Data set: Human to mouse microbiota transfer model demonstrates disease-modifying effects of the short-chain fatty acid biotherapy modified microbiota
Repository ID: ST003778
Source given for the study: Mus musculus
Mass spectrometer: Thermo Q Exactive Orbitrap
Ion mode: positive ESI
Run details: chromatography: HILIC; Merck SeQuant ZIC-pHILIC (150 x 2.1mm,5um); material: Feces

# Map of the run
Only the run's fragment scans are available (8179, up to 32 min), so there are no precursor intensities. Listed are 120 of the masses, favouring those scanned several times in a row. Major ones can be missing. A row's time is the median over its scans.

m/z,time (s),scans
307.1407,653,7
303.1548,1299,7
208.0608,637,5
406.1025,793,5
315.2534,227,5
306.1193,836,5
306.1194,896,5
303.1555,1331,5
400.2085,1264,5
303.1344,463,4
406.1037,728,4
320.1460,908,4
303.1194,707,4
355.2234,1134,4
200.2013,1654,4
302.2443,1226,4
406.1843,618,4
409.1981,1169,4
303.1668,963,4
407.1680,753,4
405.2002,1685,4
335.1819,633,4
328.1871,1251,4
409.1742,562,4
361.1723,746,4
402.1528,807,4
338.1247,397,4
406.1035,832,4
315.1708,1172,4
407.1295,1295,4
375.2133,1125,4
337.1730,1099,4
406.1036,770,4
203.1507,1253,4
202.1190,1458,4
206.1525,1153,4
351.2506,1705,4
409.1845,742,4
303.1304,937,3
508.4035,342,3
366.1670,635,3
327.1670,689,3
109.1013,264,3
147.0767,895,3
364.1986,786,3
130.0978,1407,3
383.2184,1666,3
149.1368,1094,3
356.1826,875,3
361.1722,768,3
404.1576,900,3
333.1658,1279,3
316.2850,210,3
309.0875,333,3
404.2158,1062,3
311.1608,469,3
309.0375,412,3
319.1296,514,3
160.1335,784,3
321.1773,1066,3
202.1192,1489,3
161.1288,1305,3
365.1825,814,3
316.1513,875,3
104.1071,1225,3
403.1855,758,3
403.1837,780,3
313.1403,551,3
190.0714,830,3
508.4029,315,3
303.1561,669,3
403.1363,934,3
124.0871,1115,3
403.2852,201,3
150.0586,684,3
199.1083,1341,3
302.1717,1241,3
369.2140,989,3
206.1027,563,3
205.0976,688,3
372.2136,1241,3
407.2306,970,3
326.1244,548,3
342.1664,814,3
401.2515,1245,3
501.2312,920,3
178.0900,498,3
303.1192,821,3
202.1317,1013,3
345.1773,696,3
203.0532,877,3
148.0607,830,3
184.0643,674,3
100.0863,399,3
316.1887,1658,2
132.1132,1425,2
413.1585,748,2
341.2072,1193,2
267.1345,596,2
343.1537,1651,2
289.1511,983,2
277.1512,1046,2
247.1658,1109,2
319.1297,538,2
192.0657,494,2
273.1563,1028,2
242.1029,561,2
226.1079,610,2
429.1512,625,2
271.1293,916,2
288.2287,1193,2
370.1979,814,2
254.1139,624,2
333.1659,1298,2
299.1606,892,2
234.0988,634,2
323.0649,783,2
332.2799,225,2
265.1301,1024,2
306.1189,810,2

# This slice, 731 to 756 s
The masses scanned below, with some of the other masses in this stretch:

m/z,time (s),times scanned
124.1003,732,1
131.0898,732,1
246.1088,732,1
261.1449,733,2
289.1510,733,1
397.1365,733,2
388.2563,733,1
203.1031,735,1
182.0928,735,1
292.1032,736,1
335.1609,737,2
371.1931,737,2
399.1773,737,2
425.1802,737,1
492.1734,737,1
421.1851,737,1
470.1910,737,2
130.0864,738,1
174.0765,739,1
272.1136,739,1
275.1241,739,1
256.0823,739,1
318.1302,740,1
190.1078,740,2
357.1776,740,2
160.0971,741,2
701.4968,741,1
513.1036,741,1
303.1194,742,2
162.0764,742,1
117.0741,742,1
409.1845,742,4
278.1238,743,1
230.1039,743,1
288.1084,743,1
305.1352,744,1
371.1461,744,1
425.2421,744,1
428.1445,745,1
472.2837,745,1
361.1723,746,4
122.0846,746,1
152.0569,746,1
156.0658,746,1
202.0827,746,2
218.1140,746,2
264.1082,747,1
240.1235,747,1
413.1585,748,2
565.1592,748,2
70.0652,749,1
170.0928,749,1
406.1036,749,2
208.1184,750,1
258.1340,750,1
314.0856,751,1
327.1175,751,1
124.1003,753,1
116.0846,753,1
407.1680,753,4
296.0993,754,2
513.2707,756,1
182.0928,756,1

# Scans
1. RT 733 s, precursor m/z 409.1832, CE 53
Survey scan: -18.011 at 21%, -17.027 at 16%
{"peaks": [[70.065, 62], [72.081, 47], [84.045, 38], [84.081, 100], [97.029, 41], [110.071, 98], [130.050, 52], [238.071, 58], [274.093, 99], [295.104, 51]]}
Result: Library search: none. No confident formula. By mass alone: 130.050 C5H8NO3+, 110.071 C5H8N3+, 97.029 C5H5O2+, 84.081 C5H10N+, 84.045 C4H6NO+, 72.081 C4H10N+, 70.065 C4H8N+. Possible markers: 110.071 (histidine immonium), 84.081 (lysine or pipecolate immonium), 84.045 (glutamate or glutamine fragment).

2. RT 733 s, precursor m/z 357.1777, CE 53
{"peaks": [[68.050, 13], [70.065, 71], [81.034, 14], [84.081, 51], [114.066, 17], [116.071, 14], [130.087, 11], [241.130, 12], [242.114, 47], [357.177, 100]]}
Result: Tentative composition C15H25N4O6+. Estimated probability 0.63. The spectrum may be mixed.
Assigned peaks:
- 68.050 = C4H6N+
- 70.065 = C4H8N+
- 81.034 = C5H5O+
- 84.081 = C5H10N+
- 114.066 = C4H8N3O+
- 116.071 = C5H10NO2+
- 130.087 = C6H12NO2+
- 241.130 = C10H17N4O3+ (loss of C5H8O3)
- 242.114 = C10H16N3O4+ (loss of C5H9NO2)
- 357.177 = C15H25N4O6+ precursor

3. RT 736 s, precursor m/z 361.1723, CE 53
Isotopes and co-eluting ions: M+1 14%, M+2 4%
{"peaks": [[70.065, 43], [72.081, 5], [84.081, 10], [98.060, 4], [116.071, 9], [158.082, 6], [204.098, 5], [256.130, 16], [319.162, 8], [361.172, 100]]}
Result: Ion C14H25N4O7+, likely [M+H]+ of C14H24N4O7; structure open. Estimated probability 0.84.
Assigned peaks:
- 70.065 = C4H8N+
- 72.081 = C4H10N+
- 84.081 = C5H10N+
- 98.060 = C5H8NO+
- 116.071 = C5H10NO2+
- 158.082 = C7H12NO3+
- 204.098 = C7H14N3O4+ (loss of C7H11NO3)
- 256.130 = C11H18N3O4+ (loss of C3H7NO3)
- 319.162 = C12H23N4O6+ (loss of C2H2O)
- 361.172 = C14H25N4O7+ precursor
Structure candidates for C14H24N4O7 [M+H]+, most likely first:
- CC(=O)NC(CCCN=C1NC(=O)C(CC(O)C(O)CO)N1)C(=O)O (in silico), p=20%
- none of these, p=80%

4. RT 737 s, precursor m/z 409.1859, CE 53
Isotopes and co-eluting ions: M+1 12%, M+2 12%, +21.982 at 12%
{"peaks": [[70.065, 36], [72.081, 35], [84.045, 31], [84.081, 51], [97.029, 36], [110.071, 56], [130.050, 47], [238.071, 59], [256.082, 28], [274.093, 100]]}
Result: Tentative composition C17H30KN4O5+. This ion alone may not settle the call. Estimated probability 0.89.
Assigned peaks:
- 70.065 = C4H8N+
- 72.081 = C4H10N+
- 84.045 = C4H6NO+
- 84.081 = C5H10N+
- 97.029 = C5H5O2+
- 110.071 = C5H8N3+
- 130.050 = C5H8NO3+
- 238.071 = C11H12NO5+

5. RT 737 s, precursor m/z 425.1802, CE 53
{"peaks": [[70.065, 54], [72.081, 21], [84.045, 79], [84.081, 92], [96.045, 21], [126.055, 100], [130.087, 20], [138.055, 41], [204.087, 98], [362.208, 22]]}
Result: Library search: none. No confident formula. By mass alone: 138.055 C7H8NO2+, 130.087 C6H12NO2+, 126.055 C6H8NO2+, 96.045 C5H6NO+, 84.081 C5H10N+, 84.045 C4H6NO+, 72.081 C4H10N+, 70.065 C4H8N+. Possible markers: 84.081 (lysine or pipecolate immonium), 84.045 (glutamate or glutamine fragment), 70.065 (proline immonium). The spectrum may be mixed.

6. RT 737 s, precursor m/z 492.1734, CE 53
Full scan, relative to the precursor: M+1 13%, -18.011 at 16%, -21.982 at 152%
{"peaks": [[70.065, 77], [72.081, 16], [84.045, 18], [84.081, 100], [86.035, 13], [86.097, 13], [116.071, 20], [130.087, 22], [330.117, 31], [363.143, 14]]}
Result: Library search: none. No confident formula. By mass alone: 130.087 C6H12NO2+, 116.071 C5H10NO2+, 86.097 C5H12N+, 84.081 C5H10N+, 84.045 C4H6NO+, 72.081 C4H10N+, 70.065 C4H8N+. Possible markers: 84.081 (lysine or pipecolate immonium), 84.045 (glutamate or glutamine fragment), 70.065 (proline immonium).

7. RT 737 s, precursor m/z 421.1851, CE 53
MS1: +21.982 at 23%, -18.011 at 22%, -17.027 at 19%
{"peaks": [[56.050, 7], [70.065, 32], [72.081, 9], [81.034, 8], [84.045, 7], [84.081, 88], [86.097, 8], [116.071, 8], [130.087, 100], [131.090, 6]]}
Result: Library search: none. No confident formula. By mass alone: 130.087 C6H12NO2+, 116.071 C5H10NO2+, 86.097 C5H12N+, 84.081 C5H10N+, 84.045 C4H6NO+, 81.034 C5H5O+, 72.081 C4H10N+, 70.065 C4H8N+, 56.050 C3H6N+. Possible markers: 84.081 (lysine or pipecolate immonium), 70.065 (proline immonium).

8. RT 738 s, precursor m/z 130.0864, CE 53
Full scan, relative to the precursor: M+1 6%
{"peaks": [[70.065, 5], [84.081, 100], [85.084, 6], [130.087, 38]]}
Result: Ion formula C6H12NO2+; adduct and structure open. Estimated probability 1.00. Class: Carboxylic acids and derivatives.
Assigned peaks:
- 70.065 = C4H8N+ (loss of C2H4O2)
- 84.081 = C5H10N+ (loss of CH2O2)
- 130.087 = C6H12NO2+ precursor

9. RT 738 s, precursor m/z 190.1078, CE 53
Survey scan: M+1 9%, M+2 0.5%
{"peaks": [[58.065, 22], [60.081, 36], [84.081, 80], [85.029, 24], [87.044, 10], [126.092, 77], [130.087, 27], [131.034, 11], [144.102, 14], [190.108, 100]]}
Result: Ion formula C8H16NO4+; adduct and structure open. Estimated probability 1.00.
Assigned peaks:
- 58.065 = C3H8N+ (loss of C5H8O4)
- 60.081 = C3H10N+ (loss of C5H6O4)
- 84.081 = C5H10N+ (loss of C3H6O4)
- 85.029 = C4H5O2+ (loss of C4H11NO2)
- 87.044 = C4H7O2+ (loss of C4H9NO2)
- 126.092 = C7H12NO+ (loss of CH2O2 + H2O)
- 130.087 = C6H12NO2+ (loss of C2H4O2)
- 131.034 = C5H7O4+ (loss of C3H9N)
- 144.102 = C7H14NO2+ (loss of CH2O2)
- 190.108 = C8H16NO4+ precursor

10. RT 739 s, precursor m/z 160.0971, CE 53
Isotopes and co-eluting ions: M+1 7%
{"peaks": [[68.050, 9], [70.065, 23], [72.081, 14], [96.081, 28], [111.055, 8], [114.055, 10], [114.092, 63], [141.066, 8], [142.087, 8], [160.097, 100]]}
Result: Ion C7H14NO3+, likely [M+H]+ of C7H13NO3; structure open. Estimated probability 0.87.
Assigned peaks:
- 68.050 = C4H6N+ (loss of C3H8O3)
- 70.065 = C4H8N+ (loss of C3H6O3)
- 72.081 = C4H10N+ (loss of C3H4O3)
- 96.081 = C6H10N+ (loss of CH2O2 + H2O)
- 114.055 = C5H8NO2+ (loss of C2H6O)
- 114.092 = C6H12NO+ (loss of CH2O2)
- 142.087 = C7H12NO2+ (loss of H2O)
- 160.097 = C7H14NO3+ precursor

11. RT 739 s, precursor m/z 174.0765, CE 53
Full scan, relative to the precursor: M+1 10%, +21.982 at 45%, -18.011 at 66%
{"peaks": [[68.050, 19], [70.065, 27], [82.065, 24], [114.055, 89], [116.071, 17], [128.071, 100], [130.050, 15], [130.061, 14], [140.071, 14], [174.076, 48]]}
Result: Tentative composition C7H12NO4+. May be an in-source fragment. Estimated probability 0.87.
Assigned peaks:
- 68.050 = C4H6N+ (loss of C3H6O4)
- 70.065 = C4H8N+ (loss of C3H4O4)
- 82.065 = C5H8N+ (loss of C2H4O4)
- 114.055 = C5H8NO2+ (loss of C2H4O2)
- 116.071 = C5H10NO2+ (loss of C2H2O2)
- 128.071 = C6H10NO2+ (loss of CH2O2)
- 130.050 = C5H8NO3+ (loss of C2H4O)
- 174.076 = C7H12NO4+ precursor

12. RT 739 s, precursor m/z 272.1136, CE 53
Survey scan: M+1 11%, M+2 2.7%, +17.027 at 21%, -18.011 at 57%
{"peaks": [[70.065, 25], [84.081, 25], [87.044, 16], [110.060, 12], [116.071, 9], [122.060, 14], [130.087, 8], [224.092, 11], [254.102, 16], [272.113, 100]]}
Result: Tentative composition C12H18NO6+. This spectrum alone may not be enough to confirm it. Estimated probability 0.71.
Assigned peaks:
- 70.065 = C4H8N+
- 84.081 = C5H10N+ (loss of C7H8O6)
- 87.044 = C4H7O2+ (loss of C8H11NO4)
- 110.060 = C6H8NO+ (loss of C6H10O5)
- 116.071 = C5H10NO2+ (loss of C7H8O4)
- 122.060 = C7H8NO+ (loss of C5H10O5)
- 130.087 = C6H12NO2+ (loss of C6H6O4)
- 224.092 = C11H14NO4+ (loss of CH4O2)
- 254.102 = C12H16NO5+ (loss of H2O)
- 272.113 = C12H18NO6+ precursor

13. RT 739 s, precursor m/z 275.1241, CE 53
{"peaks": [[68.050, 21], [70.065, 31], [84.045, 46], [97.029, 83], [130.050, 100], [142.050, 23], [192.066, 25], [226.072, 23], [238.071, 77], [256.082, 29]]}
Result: Ion formula C11H19N2O6+; adduct and structure open. Estimated probability 0.91.
Assigned peaks:
- 68.050 = C4H6N+
- 70.065 = C4H8N+
- 84.045 = C4H6NO+ (loss of C7H13NO5)
- 97.029 = C5H5O2+ (loss of C6H14N2O4)
- 130.050 = C5H8NO3+ (loss of C6H11NO3)
- 142.050 = C6H8NO3+ (loss of C5H11NO3)
- 192.066 = C10H10NO3+
- 226.072 = C10H12NO5+

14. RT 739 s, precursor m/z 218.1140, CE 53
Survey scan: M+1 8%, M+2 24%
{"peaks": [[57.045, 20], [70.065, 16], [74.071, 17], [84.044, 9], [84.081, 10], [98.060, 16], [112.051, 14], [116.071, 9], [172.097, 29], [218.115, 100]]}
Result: Ion C8H16N3O4+, likely [M+H]+ of C8H15N3O4; structure open. Estimated probability 0.82.
Assigned peaks:
- 57.045 = C2H5N2+ (loss of C6H11NO4)
- 70.065 = C4H8N+ (loss of C4H8N2O4)
- 84.044 = C4H6NO+ (loss of C4H10N2O3)
- 84.081 = C5H10N+ (loss of C3H6N2O4)
- 98.060 = C5H8NO+ (loss of C3H8N2O3)
- 112.051 = C4H6N3O+ (loss of C4H10O3)
- 116.071 = C5H10NO2+ (loss of C3H6N2O2)
- 218.115 = C8H16N3O4+ precursor

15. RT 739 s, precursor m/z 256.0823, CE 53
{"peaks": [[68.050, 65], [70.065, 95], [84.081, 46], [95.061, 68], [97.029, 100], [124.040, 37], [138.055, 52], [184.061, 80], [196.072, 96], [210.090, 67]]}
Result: Tentative composition C11H14NO6+. Estimated probability 0.63. The spectrum may be mixed.
Assigned peaks:
- 68.050 = C4H6N+ (loss of C7H8O6)
- 70.065 = C4H8N+ (loss of C7H6O6)
- 84.081 = C5H10N+ (loss of C6H4O6)
- 97.029 = C5H5O2+ (loss of C6H9NO4)
- 124.040 = C6H6NO2+ (loss of C5H8O4)
- 138.055 = C7H8NO2+ (loss of C4H6O4)
- 184.061 = C8H10NO4+ (loss of C3H4O2)

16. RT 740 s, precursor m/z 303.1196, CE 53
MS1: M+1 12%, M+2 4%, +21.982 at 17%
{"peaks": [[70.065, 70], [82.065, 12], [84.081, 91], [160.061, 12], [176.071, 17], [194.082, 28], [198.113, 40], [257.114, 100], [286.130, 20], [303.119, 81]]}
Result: Ion C12H19N2O7+, likely [M+H]+ of C12H18N2O7; structure open. Estimated probability 0.72. Class: Carboxylic acids and derivatives.
Assigned peaks:
- 70.065 = C4H8N+
- 82.065 = C5H8N+
- 84.081 = C5H10N+
- 160.061 = C6H10NO4+ (loss of C6H9NO3)
- 176.071 = C10H10NO2+
- 194.082 = C10H12NO3+ (loss of C2H7NO4)
- 198.113 = C10H16NO3+ (loss of C2H3NO4)
- 257.114 = C11H17N2O5+ (loss of CH2O2)
- 303.119 = C12H19N2O7+ precursor

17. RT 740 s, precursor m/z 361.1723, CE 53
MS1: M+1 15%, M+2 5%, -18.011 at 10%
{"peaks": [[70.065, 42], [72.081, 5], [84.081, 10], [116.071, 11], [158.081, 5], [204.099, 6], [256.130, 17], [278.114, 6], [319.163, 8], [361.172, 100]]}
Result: Ion C14H25N4O7+, likely [M+H]+ of C14H24N4O7; structure open. Estimated probability 0.83.
Assigned peaks:
- 70.065 = C4H8N+
- 72.081 = C4H10N+
- 84.081 = C5H10N+
- 116.071 = C5H10NO2+
- 158.081 = C7H12NO3+
- 204.099 = C7H14N3O4+ (loss of C7H11NO3)
- 256.130 = C11H18N3O4+ (loss of C3H7NO3)
- 278.114 = C13H16N3O4+
- 361.172 = C14H25N4O7+ precursor
Structure candidates for C14H24N4O7 [M+H]+, most likely first:
- CC(=O)NC(CCCN=C1NC(=O)C(CC(O)C(O)CO)N1)C(=O)O (in silico), p=20%
- none of these, p=80%

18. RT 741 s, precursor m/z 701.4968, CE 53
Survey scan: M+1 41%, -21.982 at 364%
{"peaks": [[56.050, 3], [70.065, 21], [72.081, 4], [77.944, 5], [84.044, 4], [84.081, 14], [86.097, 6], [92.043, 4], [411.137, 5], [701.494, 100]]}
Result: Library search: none. No confident formula. By mass alone: 86.097 C5H12N+, 84.081 C5H10N+, 84.044 C4H6NO+, 72.081 C4H10N+, 70.065 C4H8N+, 56.050 C3H6N+. Possible markers: 86.097 (leucine or isoleucine immonium), 84.081 (lysine or pipecolate immonium), 84.044 (glutamate or glutamine fragment).

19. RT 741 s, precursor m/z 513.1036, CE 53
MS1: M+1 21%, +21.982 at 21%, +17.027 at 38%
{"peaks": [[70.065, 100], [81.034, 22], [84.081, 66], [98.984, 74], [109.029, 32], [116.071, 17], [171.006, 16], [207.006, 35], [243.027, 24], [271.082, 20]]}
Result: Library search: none. No confident formula. By mass alone: 116.071 C5H10NO2+, 109.029 C6H5O2+, 84.081 C5H10N+, 81.034 C5H5O+, 70.065 C4H8N+. Possible markers: 84.081 (lysine or pipecolate immonium), 70.065 (proline immonium).

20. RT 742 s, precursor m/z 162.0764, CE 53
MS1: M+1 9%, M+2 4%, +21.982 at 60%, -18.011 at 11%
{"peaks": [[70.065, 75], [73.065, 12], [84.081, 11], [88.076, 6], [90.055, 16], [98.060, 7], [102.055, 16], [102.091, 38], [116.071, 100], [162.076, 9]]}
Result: Tentative composition C6H12NO4+. This spectrum alone may not be enough to confirm it. Estimated probability 0.84.
Assigned peaks:
- 70.065 = C4H8N+ (loss of C2H4O4)
- 73.065 = C4H9O+ (loss of C2H3NO3)
- 84.081 = C5H10N+ (loss of CH2O4)
- 88.076 = C4H10NO+ (loss of C2H2O3)
- 90.055 = C3H8NO2+ (loss of C3H4O2)
- 98.060 = C5H8NO+ (loss of CH2O2 + H2O)
- 102.055 = C4H8NO2+ (loss of C2H4O2)
- 116.071 = C5H10NO2+ (loss of CH2O2)
- 162.076 = C6H12NO4+ precursor

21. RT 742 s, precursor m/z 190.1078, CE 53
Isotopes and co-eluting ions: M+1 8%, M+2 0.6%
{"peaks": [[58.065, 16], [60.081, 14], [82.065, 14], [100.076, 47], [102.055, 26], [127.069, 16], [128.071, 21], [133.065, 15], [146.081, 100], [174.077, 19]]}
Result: Ion formula C8H16NO4+; adduct and structure open. Estimated probability 0.98.
Assigned peaks:
- 58.065 = C3H8N+ (loss of C5H8O4)
- 60.081 = C3H10N+ (loss of C5H6O4)
- 82.065 = C5H8N+ (loss of C3H8O4)
- 100.076 = C5H10NO+ (loss of C3H6O3)
- 102.055 = C4H8NO2+ (loss of C4H8O2)
- 128.071 = C6H10NO2+ (loss of C2H6O2)
- 146.081 = C6H12NO3+ (loss of C2H4O)
- 174.077 = C7H12NO4+ (loss of CH4)

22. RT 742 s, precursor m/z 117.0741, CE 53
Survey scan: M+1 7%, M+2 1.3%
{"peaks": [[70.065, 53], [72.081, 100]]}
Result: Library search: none. No confident formula.

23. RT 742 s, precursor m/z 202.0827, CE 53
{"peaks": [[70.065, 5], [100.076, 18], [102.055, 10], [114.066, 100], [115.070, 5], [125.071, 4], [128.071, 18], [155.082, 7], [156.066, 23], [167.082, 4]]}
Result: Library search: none. Formula candidates: C7H12N3O4+, score 0.77. If right, neutral C7H11N3O4, [M+H]+. Under C7H12N3O4+: fragment formulas: 128.071 C6H10NO2+, 125.071 C6H9N2O+, 114.066 C4H8N3O+, 102.055 C4H8NO2+, 100.076 C5H10NO+, 70.065 C4H8N+. The spectrum may be mixed.

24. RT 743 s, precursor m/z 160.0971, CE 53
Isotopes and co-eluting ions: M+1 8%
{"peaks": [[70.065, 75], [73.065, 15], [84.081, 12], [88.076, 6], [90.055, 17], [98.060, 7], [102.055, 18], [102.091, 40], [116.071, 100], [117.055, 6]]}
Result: Ion C7H14NO3+, likely [M+H]+ of C7H13NO3; structure open. Estimated probability 0.81.
Assigned peaks:
- 70.065 = C4H8N+ (loss of C3H6O3)
- 73.065 = C4H9O+ (loss of C3H5NO2)
- 84.081 = C5H10N+ (loss of C2H4O3)
- 88.076 = C4H10NO+ (loss of C3H4O2)
- 90.055 = C3H8NO2+ (loss of C4H6O)
- 98.060 = C5H8NO+ (loss of C2H6O2)
- 102.055 = C4H8NO2+ (loss of C3H6O)
- 102.091 = C5H12NO+ (loss of C2H2O2)
- 116.071 = C5H10NO2+ (loss of C2H4O)
- 117.055 = C5H9O3+ (loss of C2H5N)

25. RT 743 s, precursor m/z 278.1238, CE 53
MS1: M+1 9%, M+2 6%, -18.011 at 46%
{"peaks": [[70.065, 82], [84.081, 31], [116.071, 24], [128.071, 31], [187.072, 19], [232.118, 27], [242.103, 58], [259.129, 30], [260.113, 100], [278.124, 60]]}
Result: Ion C11H20NO7+, likely [M+H]+ of C11H19NO7; structure open. Estimated probability 0.95. Class: Carboxylic acids and derivatives.
Assigned peaks:
- 70.065 = C4H8N+
- 84.081 = C5H10N+ (loss of C6H10O7)
- 116.071 = C5H10NO2+ (loss of C6H10O5)
- 128.071 = C6H10NO2+ (loss of C5H10O5)
- 232.118 = C10H18NO5+ (loss of CH2O2)
- 242.103 = C11H16NO5+ (loss of 2 H2O)
- 260.113 = C11H18NO6+ (loss of H2O)
- 278.124 = C11H20NO7+ precursor
Structure candidates for C11H19NO7 [M+H]+, most likely first:
- O=C(CN1CCCC1C(=O)O)C(O)C(O)C(O)CO, p=16%
- N-(1-Deoxy-1-fructosyl)proline, O=C(O)C1CCCN1CC1(O)OC(CO)C(O)C1O, p=15%
- O=C(O)C1CCCN1CC1(O)OCC(O)C(O)C1O, p=9%
- none of these, p=60%

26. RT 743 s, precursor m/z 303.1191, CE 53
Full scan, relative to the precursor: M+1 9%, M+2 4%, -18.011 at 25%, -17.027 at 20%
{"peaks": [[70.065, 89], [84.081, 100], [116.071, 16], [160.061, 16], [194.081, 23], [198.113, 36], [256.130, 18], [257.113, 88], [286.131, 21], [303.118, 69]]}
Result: Ion C12H19N2O7+, likely [M+H]+ of C12H18N2O7; structure open. Estimated probability 0.71. Class: Carboxylic acids and derivatives.
Assigned peaks:
- 70.065 = C4H8N+
- 84.081 = C5H10N+
- 116.071 = C5H10NO2+ (loss of C7H9NO5)
- 160.061 = C6H10NO4+ (loss of C6H9NO3)
- 194.081 = C10H12NO3+ (loss of C2H7NO4)
- 198.113 = C10H16NO3+ (loss of C2H3NO4)
- 257.113 = C11H17N2O5+ (loss of CH2O2)
- 303.118 = C12H19N2O7+ precursor

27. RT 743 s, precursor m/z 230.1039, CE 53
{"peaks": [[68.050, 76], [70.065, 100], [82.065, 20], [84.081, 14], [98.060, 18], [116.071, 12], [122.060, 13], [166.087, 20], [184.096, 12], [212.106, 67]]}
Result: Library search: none. No confident formula. Losses from the precursor: C6H10O5 to 68.050. By mass alone: 122.060 C7H8NO+, 116.071 C5H10NO2+, 98.060 C5H8NO+, 84.081 C5H10N+, 82.065 C5H8N+, 70.065 C4H8N+, 68.050 C4H6N+. Possible markers: 70.065 (proline immonium). The spectrum may be mixed.

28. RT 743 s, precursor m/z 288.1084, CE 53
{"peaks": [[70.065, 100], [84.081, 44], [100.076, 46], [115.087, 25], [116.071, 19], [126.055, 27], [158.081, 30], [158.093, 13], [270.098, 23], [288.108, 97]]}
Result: Ion formula C12H18NO7+; adduct and structure open. Estimated probability 0.96.
Assigned peaks:
- 70.065 = C4H8N+
- 84.081 = C5H10N+
- 100.076 = C5H10NO+ (loss of C7H8O6)
- 116.071 = C5H10NO2+ (loss of C7H8O5)
- 126.055 = C6H8NO2+ (loss of C6H10O5)
- 158.081 = C7H12NO3+ (loss of C5H6O4)
- 270.098 = C12H16NO6+ (loss of H2O)
- 288.108 = C12H18NO7+ precursor

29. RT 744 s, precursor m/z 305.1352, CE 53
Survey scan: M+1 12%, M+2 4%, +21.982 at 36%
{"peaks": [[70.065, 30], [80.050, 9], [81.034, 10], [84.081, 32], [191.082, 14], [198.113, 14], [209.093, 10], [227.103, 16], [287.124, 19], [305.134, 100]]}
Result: Tentative composition C12H21N2O7+. Estimated probability 0.82.
Assigned peaks:
- 70.065 = C4H8N+
- 80.050 = C5H6N+
- 81.034 = C5H5O+
- 84.081 = C5H10N+
- 191.082 = C10H11N2O2+
- 198.113 = C10H16NO3+ (loss of C2H5NO4)
- 209.093 = C10H13N2O3+
- 227.103 = C10H15N2O4+ (loss of C2H6O3)
- 287.124 = C12H19N2O6+ (loss of H2O)
- 305.134 = C12H21N2O7+ precursor
Structure candidates for C12H20N2O7 [M+H]+, most likely first:
- OCC(O)C(O)Cc1cncc(C(O)C(O)C(O)CO)n1, p=15%
- Deoxyfructosazine, OCC(O)C(O)Cc1cnc(C(O)C(O)C(O)CO)cn1, p=6%
- dysiherbaine, CNC1C(O)COC2CC(CC(N)C(=O)O)(C(=O)O)OC21, p=4%
- none of these, p=75%

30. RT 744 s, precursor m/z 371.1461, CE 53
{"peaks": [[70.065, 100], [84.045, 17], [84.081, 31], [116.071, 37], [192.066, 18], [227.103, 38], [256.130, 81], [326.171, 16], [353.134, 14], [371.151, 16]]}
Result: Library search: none. No confident formula. By mass alone: 116.071 C5H10NO2+, 84.081 C5H10N+, 84.045 C4H6NO+, 70.065 C4H8N+. Possible markers: 84.081 (lysine or pipecolate immonium), 84.045 (glutamate or glutamine fragment), 70.065 (proline immonium). The spectrum may be mixed.

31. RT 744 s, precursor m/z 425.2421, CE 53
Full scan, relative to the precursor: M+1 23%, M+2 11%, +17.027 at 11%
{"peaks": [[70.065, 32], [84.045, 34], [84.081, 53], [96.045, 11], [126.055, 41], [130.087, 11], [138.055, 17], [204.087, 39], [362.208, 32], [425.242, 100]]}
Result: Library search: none. No confident formula. By mass alone: 138.055 C7H8NO2+, 130.087 C6H12NO2+, 126.055 C6H8NO2+, 96.045 C5H6NO+, 84.081 C5H10N+, 84.045 C4H6NO+, 70.065 C4H8N+. Possible markers: 84.081 (lysine or pipecolate immonium), 84.045 (glutamate or glutamine fragment), 70.065 (proline immonium).

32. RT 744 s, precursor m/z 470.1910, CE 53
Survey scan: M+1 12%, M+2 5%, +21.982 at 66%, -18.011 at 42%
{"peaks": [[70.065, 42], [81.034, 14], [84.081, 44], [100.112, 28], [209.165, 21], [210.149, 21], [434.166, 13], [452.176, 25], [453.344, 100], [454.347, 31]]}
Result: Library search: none. No confident formula. By mass alone: 100.112 C6H14N+, 84.081 C5H10N+, 81.034 C5H5O+, 70.065 C4H8N+. Possible markers: 84.081 (lysine or pipecolate immonium), 70.065 (proline immonium).

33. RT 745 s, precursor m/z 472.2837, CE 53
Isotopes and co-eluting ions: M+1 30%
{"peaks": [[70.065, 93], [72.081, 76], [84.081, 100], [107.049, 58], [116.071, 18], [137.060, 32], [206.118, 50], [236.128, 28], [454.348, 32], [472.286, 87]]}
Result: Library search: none. No confident formula. By mass alone: 137.060 C8H9O2+, 116.071 C5H10NO2+, 107.049 C7H7O+, 84.081 C5H10N+, 72.081 C4H10N+, 70.065 C4H8N+. Possible markers: 84.081 (lysine or pipecolate immonium), 70.065 (proline immonium).

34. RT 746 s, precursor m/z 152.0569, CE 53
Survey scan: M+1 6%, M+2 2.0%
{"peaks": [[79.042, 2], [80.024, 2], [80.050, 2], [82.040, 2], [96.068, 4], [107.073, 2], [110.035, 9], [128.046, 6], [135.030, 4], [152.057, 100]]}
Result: Ion formula C5H6N5O+; adduct and structure open. Estimated probability 1.00. Class: Imidazopyrimidines.
Assigned peaks:
- 80.024 = C3H2N3+ (loss of C2H4N2O)
- 82.040 = C3H4N3+ (loss of C2H2N2O)
- 110.035 = C4H4N3O+ (loss of CH2N2)
- 135.030 = C5H3N4O+ (loss of NH3)
- 152.057 = C5H6N5O+ precursor

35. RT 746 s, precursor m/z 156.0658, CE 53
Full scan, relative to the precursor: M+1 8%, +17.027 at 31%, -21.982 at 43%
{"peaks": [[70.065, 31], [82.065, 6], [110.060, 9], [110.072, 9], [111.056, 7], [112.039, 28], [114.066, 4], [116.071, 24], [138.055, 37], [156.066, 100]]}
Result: Ion formula C7H10NO3+; adduct and structure open. Estimated probability 0.99.
Assigned peaks:
- 70.065 = C4H8N+ (loss of C3H2O3)
- 82.065 = C5H8N+ (loss of C2H2O3)
- 110.060 = C6H8NO+ (loss of CH2O2)
- 112.039 = C5H6NO2+ (loss of C2H4O)
- 138.055 = C7H8NO2+ (loss of H2O)
- 156.066 = C7H10NO3+ precursor

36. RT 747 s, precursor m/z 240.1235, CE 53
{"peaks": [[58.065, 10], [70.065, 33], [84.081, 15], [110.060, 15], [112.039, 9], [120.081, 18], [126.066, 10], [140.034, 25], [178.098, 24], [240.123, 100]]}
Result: Tentative composition C12H18NO4+. Estimated probability 0.57.
Assigned peaks:
- 58.065 = C3H8N+ (loss of C9H10O4)
- 70.065 = C4H8N+ (loss of C8H10O4)
- 84.081 = C5H10N+ (loss of C7H8O4)
- 110.060 = C6H8NO+ (loss of C6H10O3)
- 112.039 = C5H6NO2+ (loss of C7H12O2)
- 120.081 = C8H10N+ (loss of C4H8O4)
- 140.034 = C6H6NO3+ (loss of C6H12O)
- 240.123 = C12H18NO4+ precursor

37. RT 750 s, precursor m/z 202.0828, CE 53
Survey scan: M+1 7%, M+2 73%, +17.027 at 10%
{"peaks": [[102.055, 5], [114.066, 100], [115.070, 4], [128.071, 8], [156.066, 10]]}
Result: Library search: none. Formula candidates: C7H12N3O4+, score 0.87. If right, neutral C7H11N3O4, [M+H]+. Under C7H12N3O4+: assigned ions: 128.071 C6H10NO2+, 114.066 C4H8N3O+, 102.055 C4H8NO2+.

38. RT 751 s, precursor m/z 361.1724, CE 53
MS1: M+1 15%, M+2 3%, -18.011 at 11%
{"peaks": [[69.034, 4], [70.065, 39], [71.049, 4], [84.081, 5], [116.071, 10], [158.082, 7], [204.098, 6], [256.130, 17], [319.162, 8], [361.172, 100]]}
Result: Ion C14H25N4O7+, likely [M+H]+ of C14H24N4O7; structure open. Estimated probability 0.84.
Assigned peaks:
- 69.034 = C4H5O+
- 70.065 = C4H8N+
- 71.049 = C4H7O+
- 84.081 = C5H10N+
- 116.071 = C5H10NO2+
- 158.082 = C7H12NO3+
- 204.098 = C7H14N3O4+ (loss of C7H11NO3)
- 256.130 = C11H18N3O4+ (loss of C3H7NO3)
- 319.162 = C12H23N4O6+ (loss of C2H2O)
- 361.172 = C14H25N4O7+ precursor
Structure candidates for C14H24N4O7 [M+H]+, most likely first:
- CC(=O)NC(CCCN=C1NC(=O)C(CC(O)C(O)CO)N1)C(=O)O (in silico), p=20%
- none of these, p=80%

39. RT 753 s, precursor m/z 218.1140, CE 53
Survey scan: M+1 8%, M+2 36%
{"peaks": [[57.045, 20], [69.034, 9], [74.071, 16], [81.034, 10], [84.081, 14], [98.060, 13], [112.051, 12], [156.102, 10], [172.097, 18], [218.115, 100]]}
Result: Ion C8H16N3O4+, likely [M+H]+ of C8H15N3O4; structure open. Estimated probability 0.82.
Assigned peaks:
- 57.045 = C2H5N2+ (loss of C6H11NO4)
- 69.034 = C4H5O+ (loss of C4H11N3O3)
- 81.034 = C5H5O+ (loss of C3H11N3O3)
- 84.081 = C5H10N+ (loss of C3H6N2O4)
- 98.060 = C5H8NO+ (loss of C3H8N2O3)
- 112.051 = C4H6N3O+ (loss of C4H10O3)
- 218.115 = C8H16N3O4+ precursor

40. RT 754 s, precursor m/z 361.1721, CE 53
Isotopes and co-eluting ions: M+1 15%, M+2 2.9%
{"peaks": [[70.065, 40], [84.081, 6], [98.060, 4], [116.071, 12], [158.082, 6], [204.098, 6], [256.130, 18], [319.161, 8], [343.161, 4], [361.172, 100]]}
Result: Ion C14H25N4O7+, likely [M+H]+ of C14H24N4O7; structure open. Estimated probability 0.84.
Assigned peaks:
- 70.065 = C4H8N+
- 84.081 = C5H10N+
- 98.060 = C5H8NO+
- 116.071 = C5H10NO2+
- 158.082 = C7H12NO3+
- 204.098 = C7H14N3O4+ (loss of C7H11NO3)
- 256.130 = C11H18N3O4+ (loss of C3H7NO3)
- 319.161 = C12H23N4O6+ (loss of C2H2O)
- 343.161 = C14H23N4O6+ (loss of H2O)
- 361.172 = C14H25N4O7+ precursor
Structure candidates for C14H24N4O7 [M+H]+, most likely first:
- CC(=O)NC(CCCN=C1NC(=O)C(CC(O)C(O)CO)N1)C(=O)O (in silico), p=20%
- none of these, p=80%

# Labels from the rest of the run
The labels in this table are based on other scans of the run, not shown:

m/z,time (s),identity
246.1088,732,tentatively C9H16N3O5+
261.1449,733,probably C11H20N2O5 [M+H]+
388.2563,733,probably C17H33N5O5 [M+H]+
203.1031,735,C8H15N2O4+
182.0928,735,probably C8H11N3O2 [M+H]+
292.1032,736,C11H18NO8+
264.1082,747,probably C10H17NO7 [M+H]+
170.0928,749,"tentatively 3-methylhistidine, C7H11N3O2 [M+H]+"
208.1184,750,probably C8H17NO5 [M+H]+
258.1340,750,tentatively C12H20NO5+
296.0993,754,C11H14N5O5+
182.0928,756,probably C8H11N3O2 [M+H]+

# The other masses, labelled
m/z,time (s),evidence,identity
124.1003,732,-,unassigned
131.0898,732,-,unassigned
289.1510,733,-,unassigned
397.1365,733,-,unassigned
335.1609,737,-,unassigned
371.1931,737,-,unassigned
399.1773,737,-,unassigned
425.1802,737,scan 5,unassigned
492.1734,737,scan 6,unassigned
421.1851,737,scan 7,unassigned
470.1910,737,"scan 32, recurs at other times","unassigned (perhaps background, or a peak's tail)"
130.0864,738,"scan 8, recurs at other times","C6H12NO2+ (perhaps background, or a peak's tail)"
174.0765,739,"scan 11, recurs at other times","tentatively C7H12NO4+ (perhaps background, or a peak's tail)"
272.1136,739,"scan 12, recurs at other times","tentatively C12H18NO6+ (perhaps background, or a peak's tail)"
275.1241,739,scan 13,C11H19N2O6+
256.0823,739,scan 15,tentatively C11H14NO6+ (the spectrum may be mixed)
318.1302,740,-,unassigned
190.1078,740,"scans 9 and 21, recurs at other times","C8H16NO4+ (perhaps background, or a peak's tail)"
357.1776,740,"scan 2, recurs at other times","tentatively C15H25N4O6+ (the spectrum may be mixed) (perhaps background, or a peak's tail)"
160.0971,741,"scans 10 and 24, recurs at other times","probably C7H13NO3 [M+H]+ (perhaps background, or a peak's tail)"
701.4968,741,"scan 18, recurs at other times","unassigned (perhaps background, or a peak's tail)"
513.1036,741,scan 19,unassigned
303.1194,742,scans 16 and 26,probably C12H18N2O7 [M+H]+
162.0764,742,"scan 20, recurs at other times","tentatively C6H12NO4+ (perhaps background, or a peak's tail)"
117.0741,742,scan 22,unassigned
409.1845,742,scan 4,tentatively C17H30KN4O5+
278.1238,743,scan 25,probably C11H19NO7 [M+H]+
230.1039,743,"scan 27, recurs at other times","unassigned (perhaps background, or a peak's tail)"
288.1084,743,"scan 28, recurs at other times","C12H18NO7+ (perhaps background, or a peak's tail)"
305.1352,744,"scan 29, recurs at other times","tentatively C12H21N2O7+ (perhaps background, or a peak's tail)"
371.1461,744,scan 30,unassigned
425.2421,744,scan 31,unassigned
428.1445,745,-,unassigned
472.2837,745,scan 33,unassigned
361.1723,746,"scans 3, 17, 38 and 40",probably C14H24N4O7 [M+H]+
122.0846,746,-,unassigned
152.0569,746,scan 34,C5H6N5O+
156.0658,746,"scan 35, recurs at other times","C7H10NO3+ (perhaps background, or a peak's tail)"
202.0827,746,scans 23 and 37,unassigned
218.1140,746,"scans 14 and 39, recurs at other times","probably C8H15N3O4 [M+H]+ (perhaps background, or a peak's tail)"
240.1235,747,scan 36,tentatively C12H18NO4+
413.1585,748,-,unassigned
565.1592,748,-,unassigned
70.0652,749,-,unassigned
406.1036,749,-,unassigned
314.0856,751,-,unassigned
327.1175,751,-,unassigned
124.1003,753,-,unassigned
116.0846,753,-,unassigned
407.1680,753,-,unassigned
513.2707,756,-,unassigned